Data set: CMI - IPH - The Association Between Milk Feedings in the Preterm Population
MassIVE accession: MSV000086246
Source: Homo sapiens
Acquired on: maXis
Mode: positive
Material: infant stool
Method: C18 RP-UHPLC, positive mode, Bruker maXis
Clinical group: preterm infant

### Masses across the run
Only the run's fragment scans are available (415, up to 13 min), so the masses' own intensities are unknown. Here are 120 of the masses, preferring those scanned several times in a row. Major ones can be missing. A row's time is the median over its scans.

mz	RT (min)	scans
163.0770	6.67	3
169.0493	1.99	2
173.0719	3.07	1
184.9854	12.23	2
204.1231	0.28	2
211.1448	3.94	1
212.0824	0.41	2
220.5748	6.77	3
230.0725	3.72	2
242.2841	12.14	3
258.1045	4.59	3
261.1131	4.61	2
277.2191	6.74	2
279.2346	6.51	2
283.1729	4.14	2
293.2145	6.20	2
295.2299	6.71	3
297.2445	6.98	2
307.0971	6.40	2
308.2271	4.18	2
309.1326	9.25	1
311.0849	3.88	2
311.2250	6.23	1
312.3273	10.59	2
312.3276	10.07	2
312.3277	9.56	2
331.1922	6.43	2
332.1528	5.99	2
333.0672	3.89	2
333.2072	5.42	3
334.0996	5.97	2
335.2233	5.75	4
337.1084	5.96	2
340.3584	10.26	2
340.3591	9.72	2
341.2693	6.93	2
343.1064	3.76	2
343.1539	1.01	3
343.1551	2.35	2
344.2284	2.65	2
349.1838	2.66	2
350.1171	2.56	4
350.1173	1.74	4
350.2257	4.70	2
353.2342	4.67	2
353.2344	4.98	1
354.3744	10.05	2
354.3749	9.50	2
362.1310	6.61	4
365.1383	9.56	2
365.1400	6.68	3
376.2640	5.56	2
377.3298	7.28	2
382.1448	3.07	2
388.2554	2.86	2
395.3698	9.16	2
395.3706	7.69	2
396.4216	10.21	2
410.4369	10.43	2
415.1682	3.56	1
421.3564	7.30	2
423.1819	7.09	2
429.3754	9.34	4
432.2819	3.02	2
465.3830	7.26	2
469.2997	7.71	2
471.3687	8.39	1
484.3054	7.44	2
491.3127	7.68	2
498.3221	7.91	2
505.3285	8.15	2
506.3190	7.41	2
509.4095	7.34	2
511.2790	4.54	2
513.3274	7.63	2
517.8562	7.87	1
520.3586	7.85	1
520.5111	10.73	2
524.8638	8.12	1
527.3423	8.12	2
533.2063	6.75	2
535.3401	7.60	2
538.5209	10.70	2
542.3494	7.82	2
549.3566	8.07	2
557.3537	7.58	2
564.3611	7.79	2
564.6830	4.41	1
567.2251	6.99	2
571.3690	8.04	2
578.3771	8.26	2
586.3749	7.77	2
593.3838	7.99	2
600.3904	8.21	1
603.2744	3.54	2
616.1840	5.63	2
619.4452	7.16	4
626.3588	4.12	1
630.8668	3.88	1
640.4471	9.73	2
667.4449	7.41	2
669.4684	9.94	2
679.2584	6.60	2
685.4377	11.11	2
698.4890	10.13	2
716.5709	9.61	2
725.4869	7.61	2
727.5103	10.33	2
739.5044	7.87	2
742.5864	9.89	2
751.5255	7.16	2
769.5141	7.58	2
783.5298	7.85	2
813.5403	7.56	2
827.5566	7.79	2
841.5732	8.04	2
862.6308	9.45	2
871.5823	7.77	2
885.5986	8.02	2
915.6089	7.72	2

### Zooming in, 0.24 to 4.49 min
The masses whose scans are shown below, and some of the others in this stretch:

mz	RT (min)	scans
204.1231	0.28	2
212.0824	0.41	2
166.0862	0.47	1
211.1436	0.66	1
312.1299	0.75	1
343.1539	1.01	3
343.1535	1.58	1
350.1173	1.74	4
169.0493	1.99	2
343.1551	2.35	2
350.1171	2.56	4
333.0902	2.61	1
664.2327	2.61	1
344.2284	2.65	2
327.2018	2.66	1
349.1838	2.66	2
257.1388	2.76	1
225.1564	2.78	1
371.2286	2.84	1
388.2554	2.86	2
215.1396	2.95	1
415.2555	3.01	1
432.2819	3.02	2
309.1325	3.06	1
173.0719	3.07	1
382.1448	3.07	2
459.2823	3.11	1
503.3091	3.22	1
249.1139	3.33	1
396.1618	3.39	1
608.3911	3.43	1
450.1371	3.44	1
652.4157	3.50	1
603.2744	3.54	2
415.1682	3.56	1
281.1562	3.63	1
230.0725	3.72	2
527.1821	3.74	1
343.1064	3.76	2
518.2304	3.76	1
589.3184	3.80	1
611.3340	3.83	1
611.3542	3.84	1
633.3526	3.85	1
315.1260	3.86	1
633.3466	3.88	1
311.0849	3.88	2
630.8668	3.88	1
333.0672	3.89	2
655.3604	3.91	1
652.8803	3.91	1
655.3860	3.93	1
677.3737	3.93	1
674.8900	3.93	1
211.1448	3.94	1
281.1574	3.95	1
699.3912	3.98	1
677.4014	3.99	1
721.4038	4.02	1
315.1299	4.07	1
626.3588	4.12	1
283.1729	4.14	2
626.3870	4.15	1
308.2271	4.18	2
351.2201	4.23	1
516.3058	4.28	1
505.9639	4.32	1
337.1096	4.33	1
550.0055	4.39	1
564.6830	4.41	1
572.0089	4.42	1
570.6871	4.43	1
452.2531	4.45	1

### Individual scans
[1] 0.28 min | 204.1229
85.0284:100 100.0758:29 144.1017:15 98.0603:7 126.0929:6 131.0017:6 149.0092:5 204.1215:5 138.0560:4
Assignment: Ion formula C9H18NO4+; adduct and structure open. Confidence 1.00.
Peaks: m/z 85.0284 C4H5O2+; m/z 98.0603 C5H8NO+; m/z 100.0758 C5H10NO+; m/z 126.0929 C7H12NO+ (C2H6O3 lost); m/z 138.0560 C7H8NO2+; m/z 144.1017 C7H14NO2+ (C2H4O2 lost); m/z 204.1215 C9H18NO4+ (precursor)

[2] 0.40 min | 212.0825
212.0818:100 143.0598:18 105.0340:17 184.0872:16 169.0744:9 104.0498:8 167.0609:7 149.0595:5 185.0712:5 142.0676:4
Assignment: Formula C12H9N3O, ion [M+H]+. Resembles Milrinone (Cc1[nH]c(=O)c(C#N)cc1-c1ccncc1) but not peak for peak; possibly an isomer. (Pyridines and derivatives).
Peaks: m/z 104.0498 C7H6N+; m/z 143.0598 C9H7N2+ (C3H3NO lost); m/z 167.0609 C11H7N2+ (CH3NO lost); m/z 184.0872 C11H10N3+ (CO lost); m/z 185.0712 C11H9N2O+ (HCN lost); m/z 212.0818 C12H10N3O+ (precursor)

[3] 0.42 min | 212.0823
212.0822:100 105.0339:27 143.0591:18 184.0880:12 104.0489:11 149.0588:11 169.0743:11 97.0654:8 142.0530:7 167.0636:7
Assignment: [M+H]+ of C12H9N3O; best candidate, uncertain: Milrinone, Cc1nc(O)c(C#N)cc1-c1ccncc1. Confidence 0.68.
Peaks: m/z 104.0489 C7H6N+; m/z 105.0339 C7H5O+; m/z 143.0591 C9H7N2+ (C3H3NO lost); m/z 184.0880 C11H10N3+ (CO lost); m/z 212.0822 C12H10N3O+ (precursor)
Chance of each structure for C12H9N3O [M+H]+: 68% Milrinone, Cc1nc(O)c(C#N)cc1-c1ccncc1; 3% 7-methyl-2-phenyl-[1,3]oxazolo[5,4-d]pyrimidine, Cc1ncnc2oc(-c3ccccc3)nc12; 29% not listed

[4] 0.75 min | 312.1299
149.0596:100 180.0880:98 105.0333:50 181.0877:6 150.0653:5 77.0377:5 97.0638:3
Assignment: [M+H]+ of C12H17N5O5; a weak lead is N2,N2-Dimethylguanosine, CN(C)c1nc2c(ncn2C2OC(CO)C(O)C2O)c(=O)[nH]1 or something close to it. Confidence 0.53.
Peaks: m/z 77.0377 C6H5+; m/z 105.0333 C7H5O+; m/z 149.0596 C9H9O2+
Chance of each structure for C12H17N5O5 [M+H]+: 46% N2,N2-Dimethylguanosine, CN(C)c1nc2c(ncn2C2OC(CO)C(O)C2O)c(=O)[nH]1; 54% not listed

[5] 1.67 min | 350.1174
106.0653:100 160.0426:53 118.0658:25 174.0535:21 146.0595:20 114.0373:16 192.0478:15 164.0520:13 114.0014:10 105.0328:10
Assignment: C16H19N3O4S, seen as [M+H]+. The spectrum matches Ampicillin, CC1(C)SC2C(N=C(O)C(N)c3ccccc3)C(=O)N2C1C(=O)O (MSI level 2).
Peaks: m/z 106.0653 C7H8N+ (piece *C(N)c1ccccc1); m/z 114.0014 C4H4NOS+; m/z 114.0373 C5H8NS+; m/z 118.0658 C8H8N+; m/z 146.0595 C9H8NO+; m/z 160.0426 C6H10NO2S+; m/z 174.0535 C5H8N3O4+; m/z 192.0478 C10H10NOS+

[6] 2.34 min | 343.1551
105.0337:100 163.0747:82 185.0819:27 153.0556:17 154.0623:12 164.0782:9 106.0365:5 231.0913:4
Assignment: [M+H]+ of C20H22O5; probably Di(propylene glycol) dibenzoate, CC(COCC(C)OC(=O)c1ccccc1)OC(=O)c1ccccc1 or a near isomer. Confidence 0.81. Likely class: Benzene and substituted derivatives.
Peaks: m/z 105.0337 C7H5O+; m/z 153.0556 C8H9O3+; m/z 163.0747 C10H11O2+; m/z 185.0819 C9H13O4+
Chance of each structure for C20H22O5 [M+H]+: 33% Di(propylene glycol) dibenzoate, CC(COCC(C)OC(=O)c1ccccc1)OC(=O)c1ccccc1; 11% 2-(2-benzoyloxypropoxy)propyl benzoate, CC(COC(=O)c1ccccc1)OCC(C)OC(=O)c1ccccc1; 10% 3-(3-benzoyloxypropoxy)propyl benzoate, O=C(OCCCOCCCOC(=O)c1ccccc1)c1ccccc1; 9% 2-(1-benzoyloxypropan-2-yloxy)propyl benzoate, CC(COC(=O)c1ccccc1)OC(C)COC(=O)c1ccccc1; 37% not listed

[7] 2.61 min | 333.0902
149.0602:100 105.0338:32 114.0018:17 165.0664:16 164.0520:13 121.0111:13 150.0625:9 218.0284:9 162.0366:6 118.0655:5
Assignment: Best ion formula, uncertain: C16H17N2O4S+. This ion alone may not settle the call. Confidence 0.86.
Peaks: m/z 105.0338 C7H5O+; m/z 114.0018 C4H4NOS+; m/z 118.0655 C8H8N+; m/z 121.0111 C7H5S+; m/z 149.0602 C9H9O2+; m/z 162.0366 C9H8NS+; m/z 165.0664 C8H9N2O2+; m/z 218.0284 C11H8NO2S+

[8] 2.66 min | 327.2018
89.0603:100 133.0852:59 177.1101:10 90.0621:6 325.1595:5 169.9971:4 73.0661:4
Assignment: heptaethylene glycol, OCCOCCOCCOCCOCCOCCOCCO; C14H30O8, [M+H]+. No standard was run. Confidence 0.99. Likely class: Organooxygen compounds.
Peaks: m/z 89.0603 C4H9O2+ (piece *CCOCCO); m/z 133.0852 C6H13O3+ (piece *CCOCCOCCO)
Chance of each structure for C14H30O8 [M+H]+: 99% heptaethylene glycol, OCCOCCOCCOCCOCCOCCOCCO; 1% not listed

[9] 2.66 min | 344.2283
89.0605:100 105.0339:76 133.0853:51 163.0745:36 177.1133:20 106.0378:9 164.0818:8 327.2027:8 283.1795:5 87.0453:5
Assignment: Elutes with scan 8, and the two masses fit one molecule, C14H30O8, as [M+H]+ there and [M+NH4]+ here. Likely heptaethylene glycol, OCCOCCOCCOCCOCCOCCOCCO (C14H30O8, [M+NH4]+). Confidence 0.88. Likely class: Organooxygen compounds.
Peaks: m/z 87.0453 C4H7O2+; m/z 89.0605 C4H9O2+ (piece *CCOCCO); m/z 105.0339 C7H5O+; m/z 133.0853 C6H13O3+ (piece *CCOCCOCCO); m/z 163.0745 C10H11O2+; m/z 177.1133 C8H17O4+ (piece *CCOCCOCCOCCO); m/z 283.1795 C12H27O7+ (piece *OCCOCCOCCOCCOCCOCCO); m/z 327.2027 C14H31O8+ (NH3 lost)
Chance of each structure for C14H30O8 [M+NH4]+: 88% heptaethylene glycol, OCCOCCOCCOCCOCCOCCOCCO; 12% not listed

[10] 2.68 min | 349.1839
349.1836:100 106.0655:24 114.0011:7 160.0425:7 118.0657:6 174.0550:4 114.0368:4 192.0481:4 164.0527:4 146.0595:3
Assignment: Appears at about the same time as scan 8, and together they fit one molecule, C14H30O8, as [M+H]+ there and [M+Na]+ here. That would make the ion C14H30NaO8+.

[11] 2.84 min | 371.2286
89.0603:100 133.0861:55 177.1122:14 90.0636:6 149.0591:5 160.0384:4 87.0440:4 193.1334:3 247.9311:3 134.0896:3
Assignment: Octaethylene glycol, OCCOCCOCCOCCOCCOCCOCCOCCO; C16H34O9, [M+H]+. No standard was run. Confidence 0.91. Likely class: Organooxygen compounds.
Peaks: m/z 89.0603 C4H9O2+ (piece *CCOCCO); m/z 133.0861 C6H13O3+ (piece *CCOCCOCCO); m/z 149.0591 C9H9O2+; m/z 177.1122 C8H17O4+ (piece *CCOCCOCCOCCO)
Chance of each structure for C16H34O9 [M+H]+: 91% Octaethylene glycol, OCCOCCOCCOCCOCCOCCOCCOCCO; 9% not listed

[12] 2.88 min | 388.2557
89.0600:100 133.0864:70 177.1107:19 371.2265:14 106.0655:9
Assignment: Appears at about the same time as scan 11, and together they fit one molecule, C16H34O9, as [M+H]+ there and [M+NH4]+ here. Likely Octaethylene glycol, OCCOCCOCCOCCOCCOCCOCCOCCO (C16H34O9, [M+NH4]+). Confidence 0.90.
Peaks: m/z 89.0600 C4H9O2+ (piece *CCOCCO); m/z 133.0864 C6H13O3+ (piece *CCOCCOCCO); m/z 177.1107 C8H17O4+ (piece *CCOCCOCCOCCO); m/z 371.2265 C16H35O9+ (NH3 lost)
Chance of each structure for C16H34O9 [M+NH4]+: 90% Octaethylene glycol, OCCOCCOCCOCCOCCOCCOCCOCCO; 10% not listed

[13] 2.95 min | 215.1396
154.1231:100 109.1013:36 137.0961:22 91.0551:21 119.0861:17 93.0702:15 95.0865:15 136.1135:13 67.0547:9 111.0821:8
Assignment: Best ion formula, uncertain: C10H19N2O3+. Confidence 0.63.
Peaks: m/z 67.0547 C5H7+; m/z 91.0551 C7H7+; m/z 93.0702 C7H9+; m/z 95.0865 C7H11+; m/z 109.1013 C8H13+; m/z 111.0821 C7H11O+; m/z 119.0861 C9H11+; m/z 136.1135 C9H14N+ (CH5NO3 lost); m/z 137.0961 C9H13O+ (CH6N2O2 lost); m/z 154.1231 C9H16NO+ (CH3NO2 lost)
Chance of each structure for C10H18N2O3 [M+H]+: 23% 2-[1-[(carbamoylamino)methyl]cyclohexyl]acetic acid, NC(=O)NCC1(CC(=O)O)CCCCC1; 77% not listed

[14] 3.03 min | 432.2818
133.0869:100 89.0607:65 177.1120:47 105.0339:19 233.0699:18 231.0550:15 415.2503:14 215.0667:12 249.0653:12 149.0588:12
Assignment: Likely Nonaethylene glycol, OCCOCCOCCOCCOCCOCCOCCOCCOCCO (C18H38O10, [M+NH4]+). Confidence 0.85.
Peaks: m/z 89.0607 C4H9O2+ (piece *CCOCCO); m/z 105.0339 C7H5O+; m/z 133.0869 C6H13O3+ (piece *CCOCCOCCO); m/z 149.0588 C9H9O2+; m/z 177.1120 C8H17O4+ (piece *CCOCCOCCOCCO)
Chance of each structure for C18H38O10 [M+NH4]+: 85% Nonaethylene glycol, OCCOCCOCCOCCOCCOCCOCCOCCOCCO; 15% not listed

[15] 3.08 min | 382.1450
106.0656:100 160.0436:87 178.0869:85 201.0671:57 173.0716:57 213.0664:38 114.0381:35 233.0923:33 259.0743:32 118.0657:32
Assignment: Ion C17H24N3O5S+, likely [M+H]+ of C17H23N3O5S; structure open. Confidence 0.75. Likely class: Carboxylic acids and derivatives. A better scan would help confirm this.
Peaks: m/z 106.0656 C7H8N+; m/z 114.0381 C5H8NS+; m/z 118.0657 C8H8N+; m/z 160.0436 C6H10NO2S+; m/z 173.0716 C10H9N2O+; m/z 178.0869 C10H12NO2+; m/z 201.0671 C11H9N2O2+; m/z 213.0664 C12H9N2O2+; m/z 233.0923 C12H13N2O3+
Chance of each structure for C17H23N3O5S [M+H]+: 11% COC(=O)C(NC(=O)C(N)c1ccccc1)C1NC(C(=O)O)C(C)(C)S1 (in silico); 89% not listed

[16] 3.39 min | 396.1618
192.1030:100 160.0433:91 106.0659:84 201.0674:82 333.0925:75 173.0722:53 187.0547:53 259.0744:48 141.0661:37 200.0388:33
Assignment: Ion C18H26N3O5S+, likely [M+H]+ of C18H25N3O5S; structure open. Confidence 0.88.
Peaks: m/z 106.0659 C7H8N+; m/z 141.0661 C6H9N2O2+; m/z 160.0433 C6H10NO2S+; m/z 173.0722 C10H9N2O+; m/z 192.1030 C11H14NO2+; m/z 200.0388 C8H10NO3S+; m/z 201.0674 C11H9N2O2+; m/z 333.0925 C16H17N2O4S+
Chance of each structure for C18H25N3O5S [M+H]+: 21% CCOC(=O)C(NC(=O)C(N)c1ccccc1)C1NC(C(=O)O)C(C)(C)S1 (in silico); 79% not listed

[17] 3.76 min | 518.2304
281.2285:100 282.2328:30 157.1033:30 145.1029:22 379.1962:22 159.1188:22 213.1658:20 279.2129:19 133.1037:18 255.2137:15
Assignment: Best ion formula, uncertain: C24H40NO7S2+. Confidence 0.50.
Peaks: m/z 133.1037 C7H17S+; m/z 145.1029 C11H13+; m/z 159.1188 C12H15+

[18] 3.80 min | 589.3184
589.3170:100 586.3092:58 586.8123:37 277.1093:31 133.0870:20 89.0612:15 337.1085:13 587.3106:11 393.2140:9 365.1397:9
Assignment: Fragments with one fitting formula: 89.0612 C4H9O2+. Commonly read as 89.0612 (polyethylene glycol unit), though other structures fit. No formula scored well. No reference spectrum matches.

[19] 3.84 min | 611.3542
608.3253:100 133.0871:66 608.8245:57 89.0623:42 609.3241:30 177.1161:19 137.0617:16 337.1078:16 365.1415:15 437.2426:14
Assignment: No formula scored well. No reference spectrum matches.

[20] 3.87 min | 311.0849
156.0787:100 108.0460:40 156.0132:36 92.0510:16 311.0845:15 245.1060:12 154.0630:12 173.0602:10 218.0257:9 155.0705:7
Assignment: [M+H]+ of C12H14N4O4S; best candidate, uncertain: Sulfadimethoxine, COc1cc(NS(=O)(=O)c2ccc(N)cc2)nc(OC)n1. Confidence 0.69. Likely class: Benzene and substituted derivatives. A better scan would help confirm this.
Peaks: m/z 92.0510 C6H6N+; m/z 108.0460 C6H6NO+; m/z 155.0705 C8H11O3+; m/z 156.0132 C6H6NO2S+; m/z 245.1060 C12H13N4O2+ (H2O2S lost); m/z 311.0845 C12H15N4O4S+ (precursor)
Chance of each structure for C12H14N4O4S [M+H]+: 69% Sulfadimethoxine, COc1cc(NS(=O)(=O)c2ccc(N)cc2)nc(OC)n1; 7% Sulfadoxine, COc1ncnc(NS(=O)(=O)c2ccc(N)cc2)c1OC; 5% sulphamoprine, COc1cc(OC)nc(NS(=O)(=O)c2ccc(N)cc2)n1; 19% not listed

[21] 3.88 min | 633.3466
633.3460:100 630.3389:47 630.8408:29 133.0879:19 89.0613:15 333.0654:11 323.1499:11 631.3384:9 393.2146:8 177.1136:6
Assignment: Fragments with one fitting formula: 89.0613 C4H9O2+. Commonly read as 89.0613 (polyethylene glycol unit), though other structures fit. No formula scored well. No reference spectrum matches.

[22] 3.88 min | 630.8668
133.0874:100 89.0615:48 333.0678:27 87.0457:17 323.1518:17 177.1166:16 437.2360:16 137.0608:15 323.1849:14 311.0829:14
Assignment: Fragments with one fitting formula: 89.0615 C4H9O2+, 87.0457 C4H7O2+. Commonly read as 89.0615 (polyethylene glycol unit), though other structures fit. No formula scored well. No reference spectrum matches.

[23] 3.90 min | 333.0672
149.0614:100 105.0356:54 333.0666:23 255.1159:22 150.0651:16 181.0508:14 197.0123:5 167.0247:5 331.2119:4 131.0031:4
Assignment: Comes out with scan 20, and together they fit one molecule, C12H14N4O4S, as [M+H]+ there and [M+Na]+ here. [M+Na]+ of C12H14N4O4S; a weak lead is Sulfadimethoxine, COc1cc(NS(=O)(=O)c2ccc(N)cc2)nc(OC)n1 or something close to it. This ion alone may not settle the call. Confidence 0.52.
Peaks: m/z 149.0614 C9H9O2+; m/z 333.0666 C12H14N4NaO4S+ (precursor)

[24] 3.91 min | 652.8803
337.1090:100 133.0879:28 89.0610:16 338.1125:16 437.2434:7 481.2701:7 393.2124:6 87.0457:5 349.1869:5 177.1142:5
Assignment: Fragments with one fitting formula: 89.0610 C4H9O2+, 87.0457 C4H7O2+. Commonly read as 89.0610 (polyethylene glycol unit), though other structures fit. No formula scored well. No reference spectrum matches.

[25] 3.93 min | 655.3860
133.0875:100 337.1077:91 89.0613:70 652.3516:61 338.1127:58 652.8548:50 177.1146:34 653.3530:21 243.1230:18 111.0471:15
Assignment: Fragments with one fitting formula: 89.0613 C4H9O2+. Commonly read as 89.0613 (polyethylene glycol unit), though other structures fit. No formula scored well. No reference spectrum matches.

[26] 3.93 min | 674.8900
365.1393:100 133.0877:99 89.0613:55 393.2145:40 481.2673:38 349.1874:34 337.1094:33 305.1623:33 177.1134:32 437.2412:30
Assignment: Fragments with one fitting formula: 89.0613 C4H9O2+. Commonly read as 89.0613 (polyethylene glycol unit), though other structures fit. No formula scored well. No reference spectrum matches.

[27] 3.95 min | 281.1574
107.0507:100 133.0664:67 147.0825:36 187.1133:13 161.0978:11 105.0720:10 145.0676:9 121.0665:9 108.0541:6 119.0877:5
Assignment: Best ion formula, uncertain: C19H21O2+. Confidence 0.70.
Peaks: m/z 105.0720 C8H9+; m/z 107.0507 C7H7O+; m/z 119.0877 C9H11+; m/z 121.0665 C8H9O+; m/z 133.0664 C9H9O+; m/z 147.0825 C10H11O+; m/z 161.0978 C11H13O+; m/z 187.1133 C13H15O+ (C6H6O lost)

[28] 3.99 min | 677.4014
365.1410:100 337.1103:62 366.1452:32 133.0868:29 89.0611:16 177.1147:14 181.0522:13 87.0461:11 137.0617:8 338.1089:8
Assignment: Fragments with one fitting formula: 89.0611 C4H9O2+, 87.0461 C4H7O2+. Commonly read as 89.0611 (polyethylene glycol unit), though other structures fit. No formula scored well. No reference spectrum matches.

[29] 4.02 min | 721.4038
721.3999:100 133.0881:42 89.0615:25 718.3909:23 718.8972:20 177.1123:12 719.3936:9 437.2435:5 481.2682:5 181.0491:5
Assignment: Fragments with one fitting formula: 89.0615 C4H9O2+. Commonly read as 89.0615 (polyethylene glycol unit), though other structures fit. No formula scored well. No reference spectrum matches.

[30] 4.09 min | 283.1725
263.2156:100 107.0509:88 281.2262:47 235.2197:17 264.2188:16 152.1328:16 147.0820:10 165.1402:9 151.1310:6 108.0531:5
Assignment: Ion formula C19H23O2+; adduct and structure open. A better scan would help confirm this. Some main peaks are unassigned, so the spectrum may be mixed.

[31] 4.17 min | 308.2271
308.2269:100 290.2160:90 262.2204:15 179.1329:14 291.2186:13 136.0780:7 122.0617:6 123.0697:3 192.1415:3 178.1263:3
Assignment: Neutral losses: H2O to 290.2160, CH2O2 to 262.2204. Ranked ion formulas (unconfirmed): C15H34NO3S+, score 0.09. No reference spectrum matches.

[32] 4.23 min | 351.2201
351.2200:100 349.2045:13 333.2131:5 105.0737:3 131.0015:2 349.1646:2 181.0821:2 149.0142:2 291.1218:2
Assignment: Best ion formula, uncertain: C20H31O5+. A better scan would help confirm this.

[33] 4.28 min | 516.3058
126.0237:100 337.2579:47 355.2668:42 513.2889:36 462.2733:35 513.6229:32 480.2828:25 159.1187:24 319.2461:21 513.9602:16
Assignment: [M+H]+ of C26H45NO7S; best candidate, uncertain: taurohyocholic acid, CC(CCC(=O)NCCS(=O)(=O)O)C1CCC2C3C(O)C(O)C4CC(O)CCC4(C)C3CCC12C. Confidence 0.66. Likely class: Steroids and steroid derivatives. A better scan would help confirm this.
Peaks: m/z 126.0237 C2H8NO3S+; m/z 159.1187 C12H15+; m/z 462.2733 C26H40NO4S+ (3 H2O lost); m/z 480.2828 C26H42NO5S+ (2 H2O lost)
Chance of each structure for C26H45NO7S [M+H]+: 66% taurohyocholic acid, CC(CCC(=O)NCCS(=O)(=O)O)C1CCC2C3C(O)C(O)C4CC(O)CCC4(C)C3CCC12C; 34% not listed

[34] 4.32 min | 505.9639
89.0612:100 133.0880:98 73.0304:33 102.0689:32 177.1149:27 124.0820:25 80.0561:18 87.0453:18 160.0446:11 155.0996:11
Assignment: Fragments with one fitting formula: 89.0612 C4H9O2+, 87.0453 C4H7O2+, 73.0304 C3H5O2+. Commonly read as 89.0612 (polyethylene glycol unit), though other structures fit. No formula scored well. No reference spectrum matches.

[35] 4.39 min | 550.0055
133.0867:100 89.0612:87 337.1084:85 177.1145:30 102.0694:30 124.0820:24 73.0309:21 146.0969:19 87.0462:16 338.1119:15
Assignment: Fragments with one fitting formula: 89.0612 C4H9O2+, 87.0462 C4H7O2+. Commonly read as 89.0612 (polyethylene glycol unit), though other structures fit. No formula scored well. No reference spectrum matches.

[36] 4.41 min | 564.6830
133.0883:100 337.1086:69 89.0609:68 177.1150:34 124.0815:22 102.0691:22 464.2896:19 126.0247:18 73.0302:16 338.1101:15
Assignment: Fragments with one fitting formula: 89.0609 C4H9O2+, 73.0302 C3H5O2+. Commonly read as 89.0609 (polyethylene glycol unit), though other structures fit. No formula scored well. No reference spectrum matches.

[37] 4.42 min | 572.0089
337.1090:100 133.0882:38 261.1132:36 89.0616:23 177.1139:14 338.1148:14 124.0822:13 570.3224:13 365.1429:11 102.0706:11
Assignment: Fragments with one fitting formula: 89.0616 C4H9O2+. Commonly read as 89.0616 (polyethylene glycol unit), though other structures fit. No formula scored well. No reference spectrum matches.

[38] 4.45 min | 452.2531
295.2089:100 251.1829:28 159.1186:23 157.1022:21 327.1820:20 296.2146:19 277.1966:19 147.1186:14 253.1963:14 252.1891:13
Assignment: Best ion formula, uncertain: C24H38NO5S+. Confidence 0.75. Likely class: Steroids and steroid derivatives.
Peaks: m/z 147.1186 C11H15+; m/z 157.1022 C12H13+; m/z 159.1186 C12H15+; m/z 253.1963 C19H25+; m/z 327.1820 C21H27OS+

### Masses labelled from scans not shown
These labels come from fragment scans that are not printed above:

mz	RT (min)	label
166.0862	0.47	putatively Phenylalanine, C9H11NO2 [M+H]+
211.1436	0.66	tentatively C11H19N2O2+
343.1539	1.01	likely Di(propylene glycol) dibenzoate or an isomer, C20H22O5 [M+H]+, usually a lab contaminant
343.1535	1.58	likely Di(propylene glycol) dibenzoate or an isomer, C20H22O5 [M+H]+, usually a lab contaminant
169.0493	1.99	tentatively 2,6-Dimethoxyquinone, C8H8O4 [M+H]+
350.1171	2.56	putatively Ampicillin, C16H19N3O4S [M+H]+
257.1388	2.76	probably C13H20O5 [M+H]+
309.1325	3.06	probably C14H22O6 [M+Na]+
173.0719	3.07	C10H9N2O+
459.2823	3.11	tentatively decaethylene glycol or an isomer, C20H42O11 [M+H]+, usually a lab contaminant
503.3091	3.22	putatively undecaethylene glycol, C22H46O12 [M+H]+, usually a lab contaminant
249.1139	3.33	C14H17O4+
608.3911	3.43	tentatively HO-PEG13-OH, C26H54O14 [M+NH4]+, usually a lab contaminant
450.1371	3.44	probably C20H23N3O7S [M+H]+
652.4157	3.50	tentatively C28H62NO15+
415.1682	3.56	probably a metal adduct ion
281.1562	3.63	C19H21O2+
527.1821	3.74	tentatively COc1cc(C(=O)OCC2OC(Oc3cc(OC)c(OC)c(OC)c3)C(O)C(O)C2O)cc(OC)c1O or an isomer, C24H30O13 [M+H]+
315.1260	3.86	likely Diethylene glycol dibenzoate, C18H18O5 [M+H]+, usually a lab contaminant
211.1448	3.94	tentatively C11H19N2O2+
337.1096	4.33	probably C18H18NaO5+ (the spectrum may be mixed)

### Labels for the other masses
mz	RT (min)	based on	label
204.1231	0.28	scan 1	C9H18NO4+
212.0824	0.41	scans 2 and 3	tentatively Milrinone or an isomer, C12H9N3O [M+H]+
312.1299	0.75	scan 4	tentatively N2,N2-Dimethylguanosine or an isomer, C12H17N5O5 [M+H]+
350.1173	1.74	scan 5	putatively Ampicillin, C16H19N3O4S [M+H]+
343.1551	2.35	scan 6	likely Di(propylene glycol) dibenzoate or an isomer, C20H22O5 [M+H]+, usually a lab contaminant
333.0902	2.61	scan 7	tentatively C16H17N2O4S+
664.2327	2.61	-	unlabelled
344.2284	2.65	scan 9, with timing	probably [M+NH4]+ of the molecule that gives 327.2018 (heptaethylene glycol), usually a lab contaminant
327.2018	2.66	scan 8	heptaethylene glycol, C14H30O8 [M+H]+, usually a lab contaminant
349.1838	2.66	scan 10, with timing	probably [M+Na]+ of the molecule that gives 327.2018 (heptaethylene glycol), usually a lab contaminant
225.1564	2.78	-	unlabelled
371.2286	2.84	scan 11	Octaethylene glycol, C16H34O9 [M+H]+, usually a lab contaminant
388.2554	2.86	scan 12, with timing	probably [M+NH4]+ of the molecule that gives 371.2286 (Octaethylene glycol), usually a lab contaminant
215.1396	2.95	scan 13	tentatively C10H19N2O3+
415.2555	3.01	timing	probably [M+H]+ of the molecule that gives 432.2819 (likely Nonaethylene glycol), usually a lab contaminant
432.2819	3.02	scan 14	likely Nonaethylene glycol, C18H38O10 [M+NH4]+, usually a lab contaminant
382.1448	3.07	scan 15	probably C17H23N3O5S [M+H]+
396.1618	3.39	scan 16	probably C18H25N3O5S [M+H]+
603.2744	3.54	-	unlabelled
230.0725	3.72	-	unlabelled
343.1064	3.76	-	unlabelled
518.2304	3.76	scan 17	tentatively C24H40NO7S2+
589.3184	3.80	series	probably a PEG-type polymer or detergent, one of a series with steps of C2H4O
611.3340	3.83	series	probably a PEG-type polymer or detergent, one of a series with steps of C2H4O
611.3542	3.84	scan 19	unlabelled
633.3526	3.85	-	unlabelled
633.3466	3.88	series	probably a PEG-type polymer or detergent, one of a series with steps of C2H4O
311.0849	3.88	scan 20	tentatively Sulfadimethoxine, C12H14N4O4S [M+H]+, often an added standard
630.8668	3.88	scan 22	unlabelled
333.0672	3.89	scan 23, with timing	probably [M+Na]+ of the molecule that gives 311.0849 (tentatively Sulfadimethoxine), often an added standard
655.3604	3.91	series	probably a PEG-type polymer or detergent, one of a series with steps of C2H4O
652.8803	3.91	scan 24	unlabelled
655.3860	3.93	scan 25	unlabelled
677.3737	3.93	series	probably a PEG-type polymer or detergent, one of a series with steps of C2H4O
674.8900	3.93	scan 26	unlabelled
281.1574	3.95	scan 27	tentatively C19H21O2+
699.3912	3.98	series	probably a PEG-type polymer or detergent, one of a series with steps of C2H4O
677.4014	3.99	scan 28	unlabelled
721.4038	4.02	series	probably a PEG-type polymer or detergent, one of a series with steps of C2H4O
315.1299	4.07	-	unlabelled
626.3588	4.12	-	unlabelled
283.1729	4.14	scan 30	probably C19H23O2+ (the spectrum may be mixed)
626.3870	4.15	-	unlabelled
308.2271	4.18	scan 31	unlabelled
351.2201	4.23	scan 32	tentatively C20H31O5+
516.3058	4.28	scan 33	tentatively taurohyocholic acid, C26H45NO7S [M+H]+
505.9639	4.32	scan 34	unlabelled
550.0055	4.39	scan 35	unlabelled
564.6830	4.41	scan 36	unlabelled
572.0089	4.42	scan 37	unlabelled
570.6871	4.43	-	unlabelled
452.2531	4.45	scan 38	tentatively C24H38NO5S+

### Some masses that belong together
- At 2.66 min, 3 masses probably come from one molecule, heptaethylene glycol (C14H30O8), usually a lab contaminant: 327.2018 [M+H]+, 349.1838 [M+Na]+ and 344.2284 [M+NH4]+.
- At 2.84 min, 2 masses probably come from one molecule, Octaethylene glycol (C16H34O9), usually a lab contaminant: 371.2286 [M+H]+ and 388.2554 [M+NH4]+.
- At 3.02 min, 2 masses probably come from one molecule, likely Nonaethylene glycol (C18H38O10), usually a lab contaminant: 432.2819 [M+NH4]+ and 415.2555 [M+H]+.
- At 3.88 min, 2 masses probably come from one molecule, tentatively Sulfadimethoxine (C12H14N4O4S), often an added standard: 311.0849 [M+H]+ and 333.0672 [M+Na]+.